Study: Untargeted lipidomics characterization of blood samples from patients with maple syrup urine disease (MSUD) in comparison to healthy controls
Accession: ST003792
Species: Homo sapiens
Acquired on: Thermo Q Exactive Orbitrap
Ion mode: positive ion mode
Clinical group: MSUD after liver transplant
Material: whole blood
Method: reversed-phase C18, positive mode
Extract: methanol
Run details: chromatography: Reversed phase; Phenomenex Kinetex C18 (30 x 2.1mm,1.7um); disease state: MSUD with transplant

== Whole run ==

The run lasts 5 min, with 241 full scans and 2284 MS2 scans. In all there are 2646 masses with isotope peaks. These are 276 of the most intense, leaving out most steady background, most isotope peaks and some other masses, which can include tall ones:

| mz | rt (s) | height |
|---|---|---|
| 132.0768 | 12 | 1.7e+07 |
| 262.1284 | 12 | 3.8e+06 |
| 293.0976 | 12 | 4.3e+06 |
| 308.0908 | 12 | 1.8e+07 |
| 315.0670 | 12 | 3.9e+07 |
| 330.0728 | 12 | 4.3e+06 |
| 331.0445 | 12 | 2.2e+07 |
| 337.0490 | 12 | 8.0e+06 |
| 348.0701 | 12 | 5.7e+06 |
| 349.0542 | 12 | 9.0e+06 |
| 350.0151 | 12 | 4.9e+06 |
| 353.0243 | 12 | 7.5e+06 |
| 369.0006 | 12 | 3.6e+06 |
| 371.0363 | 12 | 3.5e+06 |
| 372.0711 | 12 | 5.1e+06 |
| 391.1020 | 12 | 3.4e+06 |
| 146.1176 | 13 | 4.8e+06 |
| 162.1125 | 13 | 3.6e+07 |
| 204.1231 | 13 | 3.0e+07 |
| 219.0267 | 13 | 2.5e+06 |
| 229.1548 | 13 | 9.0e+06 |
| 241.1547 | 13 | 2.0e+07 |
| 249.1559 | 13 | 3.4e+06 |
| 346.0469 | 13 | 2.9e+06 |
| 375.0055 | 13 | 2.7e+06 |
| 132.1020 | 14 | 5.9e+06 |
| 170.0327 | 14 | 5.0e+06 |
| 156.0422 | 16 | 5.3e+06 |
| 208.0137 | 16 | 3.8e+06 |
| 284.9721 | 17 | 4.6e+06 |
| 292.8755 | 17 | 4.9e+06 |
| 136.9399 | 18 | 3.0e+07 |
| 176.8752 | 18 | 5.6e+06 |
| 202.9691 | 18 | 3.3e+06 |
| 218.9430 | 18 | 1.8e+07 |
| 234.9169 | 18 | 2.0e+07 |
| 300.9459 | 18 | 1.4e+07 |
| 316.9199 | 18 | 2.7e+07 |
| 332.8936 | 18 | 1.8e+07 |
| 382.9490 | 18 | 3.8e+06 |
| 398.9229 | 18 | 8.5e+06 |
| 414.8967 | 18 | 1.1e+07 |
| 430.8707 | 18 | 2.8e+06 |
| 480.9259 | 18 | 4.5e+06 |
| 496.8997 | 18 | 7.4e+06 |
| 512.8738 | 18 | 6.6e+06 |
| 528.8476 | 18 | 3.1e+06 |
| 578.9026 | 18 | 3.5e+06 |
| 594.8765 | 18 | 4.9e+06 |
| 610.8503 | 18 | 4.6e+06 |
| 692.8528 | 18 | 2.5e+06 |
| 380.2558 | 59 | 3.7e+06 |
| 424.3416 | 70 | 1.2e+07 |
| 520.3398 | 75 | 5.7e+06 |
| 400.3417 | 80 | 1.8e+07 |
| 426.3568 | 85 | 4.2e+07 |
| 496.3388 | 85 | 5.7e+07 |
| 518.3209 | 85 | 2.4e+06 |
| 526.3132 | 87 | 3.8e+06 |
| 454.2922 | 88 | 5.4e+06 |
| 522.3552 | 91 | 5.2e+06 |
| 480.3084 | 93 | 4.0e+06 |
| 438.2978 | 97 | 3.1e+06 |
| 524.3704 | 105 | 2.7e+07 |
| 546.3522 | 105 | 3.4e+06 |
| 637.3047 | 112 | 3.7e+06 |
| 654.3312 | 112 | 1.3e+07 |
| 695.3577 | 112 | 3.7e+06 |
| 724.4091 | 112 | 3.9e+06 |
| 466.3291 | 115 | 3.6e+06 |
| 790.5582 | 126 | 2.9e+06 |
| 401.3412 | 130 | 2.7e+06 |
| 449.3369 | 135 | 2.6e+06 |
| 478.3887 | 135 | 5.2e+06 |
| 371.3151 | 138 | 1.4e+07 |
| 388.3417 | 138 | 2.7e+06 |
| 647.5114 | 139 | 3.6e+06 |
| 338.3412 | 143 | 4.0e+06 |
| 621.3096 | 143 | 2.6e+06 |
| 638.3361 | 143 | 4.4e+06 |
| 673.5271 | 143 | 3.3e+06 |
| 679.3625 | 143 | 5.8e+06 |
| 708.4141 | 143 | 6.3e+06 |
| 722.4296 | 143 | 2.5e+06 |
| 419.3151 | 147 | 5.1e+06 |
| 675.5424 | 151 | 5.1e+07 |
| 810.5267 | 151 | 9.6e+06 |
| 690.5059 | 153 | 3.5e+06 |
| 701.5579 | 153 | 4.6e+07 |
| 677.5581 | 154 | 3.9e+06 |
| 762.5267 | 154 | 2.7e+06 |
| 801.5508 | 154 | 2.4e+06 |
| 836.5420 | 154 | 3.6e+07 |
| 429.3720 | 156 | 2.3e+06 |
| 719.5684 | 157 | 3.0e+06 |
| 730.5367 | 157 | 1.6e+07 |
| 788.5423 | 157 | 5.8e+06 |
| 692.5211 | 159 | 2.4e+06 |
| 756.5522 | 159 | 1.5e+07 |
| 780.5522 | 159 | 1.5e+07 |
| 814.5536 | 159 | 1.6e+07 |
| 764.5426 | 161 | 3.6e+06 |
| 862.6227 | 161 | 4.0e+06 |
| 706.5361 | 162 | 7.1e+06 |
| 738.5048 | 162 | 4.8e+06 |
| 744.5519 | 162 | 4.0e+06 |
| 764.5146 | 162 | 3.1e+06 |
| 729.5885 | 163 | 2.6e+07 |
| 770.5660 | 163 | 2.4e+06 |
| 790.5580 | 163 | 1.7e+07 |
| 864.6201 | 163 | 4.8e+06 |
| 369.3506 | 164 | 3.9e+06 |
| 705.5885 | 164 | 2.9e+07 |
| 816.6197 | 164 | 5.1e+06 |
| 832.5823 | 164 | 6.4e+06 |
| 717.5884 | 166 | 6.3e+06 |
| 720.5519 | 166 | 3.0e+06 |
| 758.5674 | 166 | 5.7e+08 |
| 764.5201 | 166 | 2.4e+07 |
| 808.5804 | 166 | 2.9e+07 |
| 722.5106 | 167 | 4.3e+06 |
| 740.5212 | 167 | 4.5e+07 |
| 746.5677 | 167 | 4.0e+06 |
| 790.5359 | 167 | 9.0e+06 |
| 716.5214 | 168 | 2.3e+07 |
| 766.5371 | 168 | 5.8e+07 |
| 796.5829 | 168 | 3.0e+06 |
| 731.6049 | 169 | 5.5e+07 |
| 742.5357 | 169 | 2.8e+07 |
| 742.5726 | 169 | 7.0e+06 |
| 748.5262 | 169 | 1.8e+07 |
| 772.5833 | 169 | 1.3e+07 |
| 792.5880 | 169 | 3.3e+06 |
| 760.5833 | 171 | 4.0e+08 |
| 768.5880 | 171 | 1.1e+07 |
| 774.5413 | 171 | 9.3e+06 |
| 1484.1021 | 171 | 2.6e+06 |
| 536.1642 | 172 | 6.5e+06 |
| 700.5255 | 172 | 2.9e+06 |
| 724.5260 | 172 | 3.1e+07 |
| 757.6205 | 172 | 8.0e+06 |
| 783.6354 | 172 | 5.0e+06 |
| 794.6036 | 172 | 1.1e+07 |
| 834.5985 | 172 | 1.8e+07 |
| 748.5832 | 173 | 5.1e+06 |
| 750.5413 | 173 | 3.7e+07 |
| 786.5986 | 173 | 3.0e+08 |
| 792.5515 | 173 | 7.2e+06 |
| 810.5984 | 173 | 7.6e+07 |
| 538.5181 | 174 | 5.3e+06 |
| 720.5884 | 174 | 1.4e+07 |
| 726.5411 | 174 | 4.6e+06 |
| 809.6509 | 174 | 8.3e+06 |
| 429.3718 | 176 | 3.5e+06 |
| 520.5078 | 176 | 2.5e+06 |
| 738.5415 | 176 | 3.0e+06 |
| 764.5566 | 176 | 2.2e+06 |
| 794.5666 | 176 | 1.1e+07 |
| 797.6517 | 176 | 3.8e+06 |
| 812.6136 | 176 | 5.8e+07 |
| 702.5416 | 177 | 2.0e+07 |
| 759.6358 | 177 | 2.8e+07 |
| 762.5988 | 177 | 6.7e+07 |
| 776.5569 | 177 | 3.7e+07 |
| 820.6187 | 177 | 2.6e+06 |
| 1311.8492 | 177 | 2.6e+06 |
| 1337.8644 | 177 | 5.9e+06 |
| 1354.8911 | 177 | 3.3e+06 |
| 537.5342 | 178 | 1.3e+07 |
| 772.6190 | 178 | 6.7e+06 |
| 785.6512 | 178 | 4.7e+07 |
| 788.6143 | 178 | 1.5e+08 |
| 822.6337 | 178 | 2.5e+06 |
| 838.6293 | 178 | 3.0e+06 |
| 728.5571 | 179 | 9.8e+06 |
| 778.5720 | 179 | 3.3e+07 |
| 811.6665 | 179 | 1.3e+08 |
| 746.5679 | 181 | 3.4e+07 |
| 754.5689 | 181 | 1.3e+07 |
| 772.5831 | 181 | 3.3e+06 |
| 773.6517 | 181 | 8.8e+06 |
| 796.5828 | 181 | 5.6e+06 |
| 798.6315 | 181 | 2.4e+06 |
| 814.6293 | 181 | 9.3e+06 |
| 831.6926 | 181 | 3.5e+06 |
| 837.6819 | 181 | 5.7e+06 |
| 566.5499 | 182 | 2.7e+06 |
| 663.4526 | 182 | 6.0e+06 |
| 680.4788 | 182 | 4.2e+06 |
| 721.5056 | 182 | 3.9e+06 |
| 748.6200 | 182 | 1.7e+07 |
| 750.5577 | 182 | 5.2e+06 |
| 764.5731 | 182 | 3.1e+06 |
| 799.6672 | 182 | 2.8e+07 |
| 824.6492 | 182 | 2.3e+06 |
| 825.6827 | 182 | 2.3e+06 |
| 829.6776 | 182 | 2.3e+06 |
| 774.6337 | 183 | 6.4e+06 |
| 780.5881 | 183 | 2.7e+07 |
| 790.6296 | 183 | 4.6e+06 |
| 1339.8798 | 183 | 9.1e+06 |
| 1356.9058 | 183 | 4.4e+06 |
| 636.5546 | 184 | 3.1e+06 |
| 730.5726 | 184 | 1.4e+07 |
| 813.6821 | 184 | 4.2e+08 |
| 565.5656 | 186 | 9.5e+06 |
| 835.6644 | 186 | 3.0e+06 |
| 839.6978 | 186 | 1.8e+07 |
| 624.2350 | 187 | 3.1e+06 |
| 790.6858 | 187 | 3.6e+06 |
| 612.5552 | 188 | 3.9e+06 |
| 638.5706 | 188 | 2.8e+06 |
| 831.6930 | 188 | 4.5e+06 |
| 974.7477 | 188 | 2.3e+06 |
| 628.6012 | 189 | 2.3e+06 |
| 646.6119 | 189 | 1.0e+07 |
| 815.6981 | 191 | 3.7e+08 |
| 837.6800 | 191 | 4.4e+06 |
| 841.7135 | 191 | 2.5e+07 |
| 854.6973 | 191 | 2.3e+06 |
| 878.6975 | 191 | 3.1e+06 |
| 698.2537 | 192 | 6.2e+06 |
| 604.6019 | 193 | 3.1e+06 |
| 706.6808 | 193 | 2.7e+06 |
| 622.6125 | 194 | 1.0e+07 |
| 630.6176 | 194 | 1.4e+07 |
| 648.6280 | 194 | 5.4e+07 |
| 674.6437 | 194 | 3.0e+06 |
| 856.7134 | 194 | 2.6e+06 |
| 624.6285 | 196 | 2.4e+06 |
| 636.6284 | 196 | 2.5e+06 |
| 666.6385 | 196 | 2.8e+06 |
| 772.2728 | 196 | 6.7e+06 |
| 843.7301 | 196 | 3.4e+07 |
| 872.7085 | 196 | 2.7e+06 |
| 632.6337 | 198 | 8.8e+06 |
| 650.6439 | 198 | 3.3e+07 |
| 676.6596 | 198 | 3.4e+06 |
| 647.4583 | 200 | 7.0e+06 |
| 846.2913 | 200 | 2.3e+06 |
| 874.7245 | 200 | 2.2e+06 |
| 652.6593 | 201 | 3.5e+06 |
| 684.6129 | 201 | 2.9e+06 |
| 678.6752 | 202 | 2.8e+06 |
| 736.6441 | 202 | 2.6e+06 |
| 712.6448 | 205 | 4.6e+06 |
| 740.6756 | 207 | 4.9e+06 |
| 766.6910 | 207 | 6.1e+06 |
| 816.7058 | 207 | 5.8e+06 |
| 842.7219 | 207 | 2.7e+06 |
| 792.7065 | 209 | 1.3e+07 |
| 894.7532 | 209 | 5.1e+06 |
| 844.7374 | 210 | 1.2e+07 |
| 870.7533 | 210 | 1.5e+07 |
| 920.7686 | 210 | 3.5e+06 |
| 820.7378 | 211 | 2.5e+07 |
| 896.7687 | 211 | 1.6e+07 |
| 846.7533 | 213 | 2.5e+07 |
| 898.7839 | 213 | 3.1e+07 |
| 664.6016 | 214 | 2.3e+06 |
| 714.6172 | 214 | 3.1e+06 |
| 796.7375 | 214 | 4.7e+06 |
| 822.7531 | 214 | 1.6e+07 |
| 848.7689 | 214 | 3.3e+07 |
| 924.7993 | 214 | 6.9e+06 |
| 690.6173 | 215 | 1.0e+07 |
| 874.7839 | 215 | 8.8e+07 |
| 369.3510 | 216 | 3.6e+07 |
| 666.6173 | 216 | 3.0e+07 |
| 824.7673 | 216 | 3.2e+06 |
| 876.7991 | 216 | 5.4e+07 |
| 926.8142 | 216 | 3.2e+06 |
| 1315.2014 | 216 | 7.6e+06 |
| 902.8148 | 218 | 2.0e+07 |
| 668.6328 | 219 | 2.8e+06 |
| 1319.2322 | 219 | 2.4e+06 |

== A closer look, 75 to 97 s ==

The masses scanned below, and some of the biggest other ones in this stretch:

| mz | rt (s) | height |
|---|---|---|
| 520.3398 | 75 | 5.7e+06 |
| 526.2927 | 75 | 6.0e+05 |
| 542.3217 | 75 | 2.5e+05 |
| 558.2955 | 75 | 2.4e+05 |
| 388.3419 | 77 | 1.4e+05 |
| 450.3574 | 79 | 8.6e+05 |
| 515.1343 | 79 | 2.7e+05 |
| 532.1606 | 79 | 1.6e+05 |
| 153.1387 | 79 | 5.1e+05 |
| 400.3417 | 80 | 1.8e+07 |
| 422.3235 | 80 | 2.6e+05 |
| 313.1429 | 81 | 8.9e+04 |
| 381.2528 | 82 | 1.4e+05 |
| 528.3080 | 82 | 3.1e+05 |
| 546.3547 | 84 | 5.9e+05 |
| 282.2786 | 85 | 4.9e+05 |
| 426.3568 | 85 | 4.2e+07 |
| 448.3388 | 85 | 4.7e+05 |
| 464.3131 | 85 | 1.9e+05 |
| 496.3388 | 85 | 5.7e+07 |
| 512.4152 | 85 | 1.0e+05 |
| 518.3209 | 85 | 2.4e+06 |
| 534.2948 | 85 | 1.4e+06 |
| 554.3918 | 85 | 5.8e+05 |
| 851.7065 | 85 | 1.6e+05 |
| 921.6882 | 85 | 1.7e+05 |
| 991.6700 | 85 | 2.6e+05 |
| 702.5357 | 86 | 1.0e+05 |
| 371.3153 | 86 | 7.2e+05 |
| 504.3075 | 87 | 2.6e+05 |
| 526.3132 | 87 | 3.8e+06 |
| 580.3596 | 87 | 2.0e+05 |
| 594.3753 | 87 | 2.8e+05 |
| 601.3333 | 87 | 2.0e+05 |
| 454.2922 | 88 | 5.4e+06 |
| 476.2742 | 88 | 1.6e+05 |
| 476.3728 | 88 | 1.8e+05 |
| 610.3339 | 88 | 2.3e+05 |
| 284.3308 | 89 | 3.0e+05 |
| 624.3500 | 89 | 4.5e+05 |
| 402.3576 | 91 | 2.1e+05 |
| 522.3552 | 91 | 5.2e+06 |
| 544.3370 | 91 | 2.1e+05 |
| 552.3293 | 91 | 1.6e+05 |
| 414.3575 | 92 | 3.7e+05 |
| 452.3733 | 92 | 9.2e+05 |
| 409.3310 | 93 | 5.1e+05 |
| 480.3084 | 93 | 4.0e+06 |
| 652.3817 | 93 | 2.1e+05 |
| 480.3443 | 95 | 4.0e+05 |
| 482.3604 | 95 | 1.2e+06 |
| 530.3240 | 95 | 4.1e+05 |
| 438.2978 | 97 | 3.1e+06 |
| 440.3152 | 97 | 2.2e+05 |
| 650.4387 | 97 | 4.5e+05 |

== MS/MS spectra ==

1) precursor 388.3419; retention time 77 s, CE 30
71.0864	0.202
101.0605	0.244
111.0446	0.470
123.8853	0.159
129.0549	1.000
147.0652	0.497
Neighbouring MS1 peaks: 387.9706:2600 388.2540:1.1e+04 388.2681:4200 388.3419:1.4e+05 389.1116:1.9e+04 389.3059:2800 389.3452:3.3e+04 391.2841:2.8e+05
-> Ion formula C22H46NO4+; adduct and structure open. Estimated probability 1.00. Likely class: Fatty Acyls.
Assigned peaks: m/z 147.0652 C6H11O4+ | m/z 129.0549 C6H9O3+ | m/z 111.0446 C6H7O2+ | m/z 101.0605 C5H9O2+ | m/z 71.0864 C5H11+

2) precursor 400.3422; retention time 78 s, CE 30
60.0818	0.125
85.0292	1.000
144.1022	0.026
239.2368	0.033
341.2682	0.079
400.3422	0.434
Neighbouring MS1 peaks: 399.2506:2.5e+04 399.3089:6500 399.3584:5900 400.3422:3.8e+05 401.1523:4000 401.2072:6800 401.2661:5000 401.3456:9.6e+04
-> Ion formula C23H46NO4+; adduct and structure open. Estimated probability 1.00. Likely class: Fatty Acyls.
Assigned peaks: m/z 400.3422 C23H46NO4+ precursor | m/z 85.0292 C4H5O2+ | m/z 60.0818 C3H10N+

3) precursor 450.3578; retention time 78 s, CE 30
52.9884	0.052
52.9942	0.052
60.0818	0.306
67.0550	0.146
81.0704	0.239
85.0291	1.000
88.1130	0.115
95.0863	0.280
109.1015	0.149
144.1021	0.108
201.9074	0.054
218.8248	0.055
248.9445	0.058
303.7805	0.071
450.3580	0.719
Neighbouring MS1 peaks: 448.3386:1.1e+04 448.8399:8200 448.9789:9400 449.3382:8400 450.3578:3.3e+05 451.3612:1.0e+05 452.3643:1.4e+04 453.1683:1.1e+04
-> Ion formula C27H48NO4+; adduct and structure open. Estimated probability 1.00. Likely class: Fatty Acyls.
Assigned peaks: m/z 450.3580 C27H48NO4+ precursor | m/z 144.1021 C7H14NO2+ | m/z 109.1015 C8H13+ | m/z 95.0863 C7H11+ | m/z 88.1130 C5H14N+ | m/z 85.0291 C4H5O2+ | m/z 81.0704 C6H9+ | m/z 67.0550 C5H7+ | m/z 60.0818 C3H10N+

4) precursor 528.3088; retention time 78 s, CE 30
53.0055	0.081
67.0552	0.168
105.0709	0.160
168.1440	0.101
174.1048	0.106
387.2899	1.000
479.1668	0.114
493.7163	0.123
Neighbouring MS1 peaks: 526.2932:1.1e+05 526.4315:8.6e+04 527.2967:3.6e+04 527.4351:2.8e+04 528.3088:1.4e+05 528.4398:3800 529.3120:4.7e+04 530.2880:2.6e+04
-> lysophosphatidylethanolamine; LPE 22:5; C27H46NO7P; [M+H]+.
Assigned peaks: m/z 387.2899 C25H39O3+ | m/z 105.0709 C8H9+ | m/z 67.0552 C5H7+

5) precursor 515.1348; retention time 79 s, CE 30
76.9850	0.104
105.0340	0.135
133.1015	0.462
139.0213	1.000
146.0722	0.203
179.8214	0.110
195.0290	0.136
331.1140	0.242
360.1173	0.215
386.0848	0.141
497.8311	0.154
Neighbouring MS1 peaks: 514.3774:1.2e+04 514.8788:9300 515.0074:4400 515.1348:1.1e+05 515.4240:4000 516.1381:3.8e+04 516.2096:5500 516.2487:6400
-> [M+H]+ of C30H26O4S2; best candidate, uncertain: Cc1ccc(S(=O)(=O)C(C)(C)C(=O)c2ccc(Sc3ccc(C(=O)c4ccccc4)cc3)cc2)cc1. Estimated probability 0.66.
Assigned peaks: m/z 360.1173 C26H16O2+• | m/z 331.1140 C25H15O+ | m/z 139.0213 C7H7OS+ | m/z 133.1015 C10H13+ | m/z 105.0340 C7H5O+
Candidates for C30H26O4S2 [M+H]+, with the chance of each: Cc1ccc(S(=O)(=O)C(C)(C)C(=O)c2ccc(Sc3ccc(C(=O)c4ccccc4)cc3)cc2)cc1 66% | Cc1ccc(S(=O)(=O)C(c2ccc(Sc3ccc(C(=O)c4ccccc4)cc3)cc2)C(C)C=O)cc1 3% | something else 31%

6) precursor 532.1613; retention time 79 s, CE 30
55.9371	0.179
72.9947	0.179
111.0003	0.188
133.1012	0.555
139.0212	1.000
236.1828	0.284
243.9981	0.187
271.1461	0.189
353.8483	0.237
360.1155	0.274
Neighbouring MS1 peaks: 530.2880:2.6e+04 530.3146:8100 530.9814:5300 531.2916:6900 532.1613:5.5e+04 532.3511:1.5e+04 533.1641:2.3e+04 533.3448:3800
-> Elutes with scan 5, and together they fit one molecule, C30H26O4S2, as [M+H]+ there and [M+NH4]+ here. So this ion is probably C30H30NO4S2+.
Assigned peaks: m/z 139.0212 C7H7OS+ | m/z 133.1012 C10H13+

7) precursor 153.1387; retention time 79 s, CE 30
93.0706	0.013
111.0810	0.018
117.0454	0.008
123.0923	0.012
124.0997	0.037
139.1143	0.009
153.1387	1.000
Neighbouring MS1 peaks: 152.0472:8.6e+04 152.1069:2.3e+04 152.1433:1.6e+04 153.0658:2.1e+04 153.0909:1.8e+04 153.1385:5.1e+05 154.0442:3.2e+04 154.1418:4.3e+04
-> Ion formula C9H17N2+; adduct and structure open. Estimated probability 0.97.
Assigned peaks: m/z 153.1387 C9H17N2+ precursor | m/z 123.0923 C7H11N2+ | m/z 93.0706 C7H9+

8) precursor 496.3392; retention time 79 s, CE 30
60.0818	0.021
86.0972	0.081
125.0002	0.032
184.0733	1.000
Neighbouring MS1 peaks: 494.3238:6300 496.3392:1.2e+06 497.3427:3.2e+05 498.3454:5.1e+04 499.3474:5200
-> Ion formula C24H51NO7P+; adduct and structure open. Estimated probability 0.99. Likely class: Glycerophospholipids.
Assigned peaks: m/z 184.0733 C5H15NO4P+ | m/z 86.0972 C5H12N+

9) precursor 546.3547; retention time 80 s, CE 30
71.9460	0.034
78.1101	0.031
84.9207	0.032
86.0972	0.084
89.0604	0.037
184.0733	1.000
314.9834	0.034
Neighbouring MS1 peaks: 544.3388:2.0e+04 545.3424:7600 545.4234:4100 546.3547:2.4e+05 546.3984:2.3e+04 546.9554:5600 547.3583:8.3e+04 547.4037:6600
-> Likely formula C28H52NO7P ([M+H]+, ion C28H53NO7P+). Estimated probability 0.81. Likely class: Glycerophospholipids.
Assigned peaks: m/z 184.0733 C5H15NO4P+ | m/z 86.0972 C5H12N+

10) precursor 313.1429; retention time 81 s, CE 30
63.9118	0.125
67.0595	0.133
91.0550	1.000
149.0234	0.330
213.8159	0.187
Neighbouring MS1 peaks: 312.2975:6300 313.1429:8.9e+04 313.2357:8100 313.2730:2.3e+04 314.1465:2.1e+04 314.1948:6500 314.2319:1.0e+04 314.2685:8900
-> [M+H]+ of C19H20O4: Benzyl butyl phthalate, CCCCOC(=O)c1ccccc1C(=O)OCc1ccccc1, or an isomer much like it. Estimated probability 0.92. Likely class: Benzene and substituted derivatives.
Assigned peaks: m/z 149.0234 C8H5O3+ | m/z 91.0550 C7H7+

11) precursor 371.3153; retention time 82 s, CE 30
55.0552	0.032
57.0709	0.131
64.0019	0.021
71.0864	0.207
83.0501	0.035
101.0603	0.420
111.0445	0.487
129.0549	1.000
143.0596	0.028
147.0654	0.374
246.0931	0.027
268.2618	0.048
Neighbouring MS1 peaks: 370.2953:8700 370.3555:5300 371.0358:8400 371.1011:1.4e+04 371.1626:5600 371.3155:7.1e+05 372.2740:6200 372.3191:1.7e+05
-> Level 2: Di(2-ethylhexyl) adipate | C22H42O4 | [M+H]+ | CCCCC(CC)COC(=O)CCCCC(=O)OCC(CC)CCCC A positional isomer or stereoisomer could give the same spectrum. Belongs to Lipids and lipid-like molecules / Fatty Acyls.
Assigned peaks: m/z 147.0654 C6H11O4+ | m/z 129.0549 C6H9O3+ | m/z 111.0445 C6H7O2+ | m/z 101.0603 C5H9O2+ | m/z 83.0501 C5H7O+ | m/z 71.0864 C5H11+ | m/z 57.0709 C4H9+ from *CCCC | m/z 55.0552 C4H7+

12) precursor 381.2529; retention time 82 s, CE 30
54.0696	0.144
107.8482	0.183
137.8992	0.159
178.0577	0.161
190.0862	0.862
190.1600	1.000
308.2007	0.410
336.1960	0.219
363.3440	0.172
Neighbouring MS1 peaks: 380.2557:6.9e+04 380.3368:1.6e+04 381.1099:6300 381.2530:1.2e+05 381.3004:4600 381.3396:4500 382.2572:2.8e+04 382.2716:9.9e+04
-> Likely formula C24H32N2O2 ([M+H]+, ion C24H33N2O2+). Estimated probability 0.96. Likely class: Oxazinanes.
Assigned peaks: m/z 336.1960 C22H26NO2+ | m/z 308.2007 C21H26NO+ | m/z 190.1600 C13H20N+ | m/z 190.0862 C11H12NO2+
Candidates for C24H32N2O2 [M+H]+, with the chance of each: CCC(Cc1ccc(C)cc1)(C(=O)c1ccc(N2CCOCC2)cc1)N(C)C 46% | CCC(Cc1cccc(C)c1)(C(=O)c1ccc(N2CCOCC2)cc1)N(C)C 7% | CCC(Cc1ccccc1C)(C(=O)c1ccc(N2CCOCC2)cc1)N(C)C 4% | CCCC(Cc1ccccc1)(C(=O)c1ccc(N2CCOCC2)cc1)N(C)C 3% | something else 40%

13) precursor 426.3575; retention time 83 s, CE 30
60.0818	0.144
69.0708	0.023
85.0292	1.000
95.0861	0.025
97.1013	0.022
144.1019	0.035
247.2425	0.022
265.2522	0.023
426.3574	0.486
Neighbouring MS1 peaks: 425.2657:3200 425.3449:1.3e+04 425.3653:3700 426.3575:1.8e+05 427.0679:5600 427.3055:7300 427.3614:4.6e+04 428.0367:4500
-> Ion formula C25H48NO4+; adduct and structure open. Estimated probability 1.00. Likely class: Fatty Acyls.
Assigned peaks: m/z 426.3574 C25H48NO4+ precursor | m/z 85.0292 C4H5O2+ | m/z 60.0818 C3H10N+

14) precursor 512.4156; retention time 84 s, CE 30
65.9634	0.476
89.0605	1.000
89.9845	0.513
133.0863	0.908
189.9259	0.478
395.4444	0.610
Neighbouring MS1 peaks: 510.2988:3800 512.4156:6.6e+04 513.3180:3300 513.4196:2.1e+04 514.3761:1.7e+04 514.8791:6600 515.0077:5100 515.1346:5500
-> Best ion formula, uncertain: C26H58NO8+. Some main peaks are unassigned, so the spectrum may be mixed.

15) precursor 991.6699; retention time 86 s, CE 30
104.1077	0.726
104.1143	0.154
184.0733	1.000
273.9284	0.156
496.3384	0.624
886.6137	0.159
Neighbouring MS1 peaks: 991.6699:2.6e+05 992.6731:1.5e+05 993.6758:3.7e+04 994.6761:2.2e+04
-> Appears at about the same time as scan 8, and together they fit one molecule, C24H50NO7P, as [M+H]+ there and [2M+H]+ here. So this ion is probably C48H101N2O14P2+.
Assigned peaks: m/z 273.9284 C4H4O10P2+• | m/z 184.0733 C5H15NO4P+ | m/z 104.1077 C5H14NO+

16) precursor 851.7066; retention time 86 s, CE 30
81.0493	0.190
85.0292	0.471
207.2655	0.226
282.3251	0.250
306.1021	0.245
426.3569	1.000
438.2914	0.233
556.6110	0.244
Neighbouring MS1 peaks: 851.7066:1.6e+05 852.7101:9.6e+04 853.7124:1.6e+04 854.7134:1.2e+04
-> Elutes with scan 13, and together they fit one molecule, C25H47NO4, as [M+H]+ there and [2M+H]+ here. The ion is then C50H95N2O8+.

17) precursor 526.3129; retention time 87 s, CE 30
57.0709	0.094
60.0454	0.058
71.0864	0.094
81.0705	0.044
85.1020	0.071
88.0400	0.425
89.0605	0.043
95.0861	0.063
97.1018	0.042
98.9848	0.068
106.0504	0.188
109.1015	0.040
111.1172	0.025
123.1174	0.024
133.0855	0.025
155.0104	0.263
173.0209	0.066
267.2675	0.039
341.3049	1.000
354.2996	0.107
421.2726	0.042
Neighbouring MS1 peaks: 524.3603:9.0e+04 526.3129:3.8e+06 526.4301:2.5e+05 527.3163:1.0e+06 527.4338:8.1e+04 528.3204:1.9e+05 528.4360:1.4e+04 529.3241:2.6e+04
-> Tentative: LPS 18:0 (C24H48NO9P, [M+H]+). Branching and the place of the chain on the backbone are not determined. Compound class: lysophosphatidylserine.
Assigned peaks: m/z 421.2726 C21H42O6P+ | m/z 341.3049 C21H41O3+ | m/z 173.0209 C3H10O6P+ | m/z 155.0104 C3H8O5P+ | m/z 123.1174 C9H15+ | m/z 111.1172 C8H15+ | m/z 109.1015 C8H13+ | m/z 106.0504 C3H8NO3+ | m/z 98.9848 H4O4P+ | m/z 97.1018 C7H13+ | m/z 95.0861 C7H11+

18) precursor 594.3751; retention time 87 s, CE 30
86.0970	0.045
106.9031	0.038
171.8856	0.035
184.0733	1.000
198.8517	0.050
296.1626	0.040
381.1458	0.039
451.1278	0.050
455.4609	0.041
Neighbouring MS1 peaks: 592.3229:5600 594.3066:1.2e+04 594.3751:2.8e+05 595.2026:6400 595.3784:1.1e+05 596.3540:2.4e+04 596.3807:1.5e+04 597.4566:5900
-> Tentatively the lipid PC 21:1;O (C29H56NO9P, [M+H]+). Estimated probability 0.51.
Assigned peaks: m/z 296.1626 C12H27NO5P+ | m/z 184.0733 C5H15NO4P+ | m/z 86.0970 C5H12N+

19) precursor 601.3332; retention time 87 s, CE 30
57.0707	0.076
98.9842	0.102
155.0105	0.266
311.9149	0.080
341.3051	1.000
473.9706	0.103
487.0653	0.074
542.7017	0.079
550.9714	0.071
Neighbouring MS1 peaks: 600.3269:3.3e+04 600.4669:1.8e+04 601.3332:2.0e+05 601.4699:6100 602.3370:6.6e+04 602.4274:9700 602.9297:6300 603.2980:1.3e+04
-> Likely the lipid LPI 18:0 (C27H53O12P, [M+H]+). Estimated probability 0.81.
Assigned peaks: m/z 341.3051 C21H41O3+ | m/z 155.0105 C3H8O5P+ | m/z 98.9842 H4O4P+ | m/z 57.0707 C4H9+

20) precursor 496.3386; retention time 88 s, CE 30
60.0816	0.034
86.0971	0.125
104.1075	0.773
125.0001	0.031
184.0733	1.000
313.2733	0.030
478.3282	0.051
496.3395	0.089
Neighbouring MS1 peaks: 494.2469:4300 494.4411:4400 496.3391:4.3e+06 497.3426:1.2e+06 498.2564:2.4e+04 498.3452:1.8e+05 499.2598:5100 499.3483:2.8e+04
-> lysophosphatidylcholine; LPC 16:0; C24H50NO7P; [M+H]+. The spectrum gives chain length, not branching or attachment site.
Assigned peaks: m/z 496.3395 C24H51NO7P+ precursor | m/z 184.0733 C5H15NO4P+ | m/z 104.1075 C5H14NO+ | m/z 86.0971 C5H12N+

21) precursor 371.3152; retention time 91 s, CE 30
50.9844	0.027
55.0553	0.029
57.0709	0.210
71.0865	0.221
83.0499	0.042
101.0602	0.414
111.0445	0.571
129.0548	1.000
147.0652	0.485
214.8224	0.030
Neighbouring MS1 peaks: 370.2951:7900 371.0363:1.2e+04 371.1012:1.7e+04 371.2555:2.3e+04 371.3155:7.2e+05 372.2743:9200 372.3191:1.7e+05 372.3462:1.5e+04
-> Level 2: Di(2-ethylhexyl) adipate | C22H42O4 | [M+H]+ | CCCCC(CC)COC(=O)CCCCC(=O)OCC(CC)CCCC A positional isomer or stereoisomer could give the same spectrum. (Fatty Acyls).
Assigned peaks: m/z 147.0652 C6H11O4+ | m/z 129.0548 C6H9O3+ | m/z 111.0445 C6H7O2+ | m/z 101.0602 C5H9O2+ | m/z 83.0499 C5H7O+ | m/z 71.0865 C5H11+ | m/z 57.0709 C4H9+ from *CCCC | m/z 55.0553 C4H7+

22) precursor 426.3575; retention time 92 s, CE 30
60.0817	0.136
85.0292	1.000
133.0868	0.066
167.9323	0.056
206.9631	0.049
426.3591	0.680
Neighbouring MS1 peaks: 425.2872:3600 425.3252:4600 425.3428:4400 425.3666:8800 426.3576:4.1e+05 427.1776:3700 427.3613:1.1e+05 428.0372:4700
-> Ion formula C25H48NO4+; adduct and structure open. Estimated probability 0.95. Likely class: Fatty Acyls.
Assigned peaks: m/z 426.3591 C25H48NO4+ precursor | m/z 85.0292 C4H5O2+ | m/z 60.0817 C3H10N+

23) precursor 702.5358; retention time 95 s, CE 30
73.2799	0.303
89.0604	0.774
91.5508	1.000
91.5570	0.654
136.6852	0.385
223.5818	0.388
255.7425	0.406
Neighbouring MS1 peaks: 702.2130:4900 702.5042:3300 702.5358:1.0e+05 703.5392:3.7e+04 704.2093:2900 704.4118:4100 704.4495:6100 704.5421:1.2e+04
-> Best ion formula, uncertain: C35H76NO12+. A better scan would help confirm this. Some main peaks are unassigned, so the spectrum may be mixed.

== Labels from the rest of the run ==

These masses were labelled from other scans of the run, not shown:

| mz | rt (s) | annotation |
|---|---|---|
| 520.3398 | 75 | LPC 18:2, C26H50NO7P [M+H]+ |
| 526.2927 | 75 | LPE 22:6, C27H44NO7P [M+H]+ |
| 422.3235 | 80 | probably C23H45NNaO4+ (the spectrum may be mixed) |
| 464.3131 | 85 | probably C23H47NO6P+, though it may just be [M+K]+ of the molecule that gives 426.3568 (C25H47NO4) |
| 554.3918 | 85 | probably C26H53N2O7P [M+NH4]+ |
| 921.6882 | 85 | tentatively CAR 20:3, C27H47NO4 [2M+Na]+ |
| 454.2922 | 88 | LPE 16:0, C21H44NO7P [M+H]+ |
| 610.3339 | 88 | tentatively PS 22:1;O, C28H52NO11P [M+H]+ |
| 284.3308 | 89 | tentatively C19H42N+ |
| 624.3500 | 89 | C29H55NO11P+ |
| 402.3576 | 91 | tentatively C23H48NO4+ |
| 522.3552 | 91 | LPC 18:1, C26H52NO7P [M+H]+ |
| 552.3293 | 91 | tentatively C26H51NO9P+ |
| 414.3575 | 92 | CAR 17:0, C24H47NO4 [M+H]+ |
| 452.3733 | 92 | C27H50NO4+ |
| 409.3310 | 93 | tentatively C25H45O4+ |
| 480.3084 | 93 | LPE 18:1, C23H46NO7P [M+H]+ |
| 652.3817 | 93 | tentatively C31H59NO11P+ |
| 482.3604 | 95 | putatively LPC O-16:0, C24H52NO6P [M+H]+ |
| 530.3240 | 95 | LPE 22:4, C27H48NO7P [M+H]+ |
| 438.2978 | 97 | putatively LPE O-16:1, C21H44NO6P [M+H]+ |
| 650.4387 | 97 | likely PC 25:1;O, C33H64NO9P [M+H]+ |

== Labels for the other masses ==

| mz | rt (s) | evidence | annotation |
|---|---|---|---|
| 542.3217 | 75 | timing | probably [M+Na]+ of the molecule that gives 520.3398 (LPC 18:2) |
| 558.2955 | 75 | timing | probably [M+K]+ of the molecule that gives 520.3398 (LPC 18:2) |
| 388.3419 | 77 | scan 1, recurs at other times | C22H46NO4+ (perhaps background, or a peak's tail) |
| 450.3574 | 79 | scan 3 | C27H48NO4+ |
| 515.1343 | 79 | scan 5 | tentatively Cc1ccc(S(=O)(=O)C(C)(C)C(=O)c2ccc(Sc3ccc(C(=O)c4ccccc4)cc3)cc2)cc1, C30H26O4S2 [M+H]+ |
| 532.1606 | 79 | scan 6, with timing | probably [M+NH4]+ of the molecule that gives 515.1343 (C30H26O4S2) |
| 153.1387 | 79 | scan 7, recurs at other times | C9H17N2+ (perhaps background, or a peak's tail) |
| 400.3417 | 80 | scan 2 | C23H46NO4+ |
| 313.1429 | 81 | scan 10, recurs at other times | Benzyl butyl phthalate or an isomer, C19H20O4 [M+H]+, usually a lab contaminant (perhaps background, or a peak's tail) |
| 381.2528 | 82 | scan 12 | probably C24H32N2O2 [M+H]+ |
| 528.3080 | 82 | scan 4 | LPE 22:5, C27H46NO7P [M+H]+ |
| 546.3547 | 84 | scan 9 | probably C28H52NO7P [M+H]+ |
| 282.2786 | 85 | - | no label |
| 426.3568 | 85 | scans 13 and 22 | C25H48NO4+, which with 448.3388 and 851.7065 fits [M+H]+ of C25H47NO4 |
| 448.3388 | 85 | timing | probably [M+Na]+ of the molecule that gives 426.3568 (C25H47NO4) |
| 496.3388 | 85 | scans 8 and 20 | LPC 16:0, C24H50NO7P [M+H]+ |
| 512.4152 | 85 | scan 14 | tentatively C26H58NO8+ (the spectrum may be mixed) |
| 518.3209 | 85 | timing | probably [M+Na]+ of the molecule that gives 496.3388 (LPC 16:0) |
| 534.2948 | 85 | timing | probably [M+K]+ of the molecule that gives 496.3388 (LPC 16:0) |
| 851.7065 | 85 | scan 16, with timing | probably [2M+H]+ of the molecule that gives 426.3568 (C25H47NO4) |
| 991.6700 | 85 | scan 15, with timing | probably [2M+H]+ of the molecule that gives 496.3388 (LPC 16:0) |
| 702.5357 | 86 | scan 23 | tentatively C35H76NO12+ (the spectrum may be mixed) |
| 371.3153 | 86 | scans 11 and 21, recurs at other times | putatively Di(2-ethylhexyl) adipate, C22H42O4 [M+H]+, usually a lab contaminant (perhaps background, or a peak's tail) |
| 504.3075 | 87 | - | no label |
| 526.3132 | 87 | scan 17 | tentatively LPS 18:0 or an isomer, C24H48NO9P [M+H]+ |
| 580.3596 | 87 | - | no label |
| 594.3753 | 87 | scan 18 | tentatively PC 21:1;O, C29H56NO9P [M+H]+ |
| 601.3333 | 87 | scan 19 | likely LPI 18:0, C27H53O12P [M+H]+ |
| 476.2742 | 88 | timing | probably [M+Na]+ of the molecule that gives 454.2922 (LPE 16:0) |
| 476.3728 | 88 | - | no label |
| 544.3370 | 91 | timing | probably [M+Na]+ of the molecule that gives 522.3552 (LPC 18:1) |
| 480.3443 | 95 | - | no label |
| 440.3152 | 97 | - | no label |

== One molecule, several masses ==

- At 75 s, 3 masses probably come from one molecule, LPC 18:2 (C26H50NO7P): 520.3398 [M+H]+, 542.3217 [M+Na]+ and 558.2955 [M+K]+.
- At 79 s, 2 masses probably come from one molecule, tentatively Cc1ccc(S(=O)(=O)C(C)(C)C(=O)c2ccc(Sc3ccc(C(=O)c4ccccc4)cc3)cc2)cc1 (C30H26O4S2): 515.1343 [M+H]+ and 532.1606 [M+NH4]+.
- At 85 s, 4 masses probably come from one molecule, LPC 16:0 (C24H50NO7P): 496.3388 [M+H]+, 518.3209 [M+Na]+, 534.2948 [M+K]+ and 991.6700 [2M+H]+.
- At 85 s, 3 masses probably come from one molecule, C25H47NO4: 426.3568 [M+H]+, 448.3388 [M+Na]+ and 851.7065 [2M+H]+.
- At 88 s, 2 masses probably come from one molecule, LPE 16:0 (C21H44NO7P): 454.2922 [M+H]+ and 476.2742 [M+Na]+.
- At 91 s, 2 masses probably come from one molecule, LPC 18:1 (C26H52NO7P): 522.3552 [M+H]+ and 544.3370 [M+Na]+.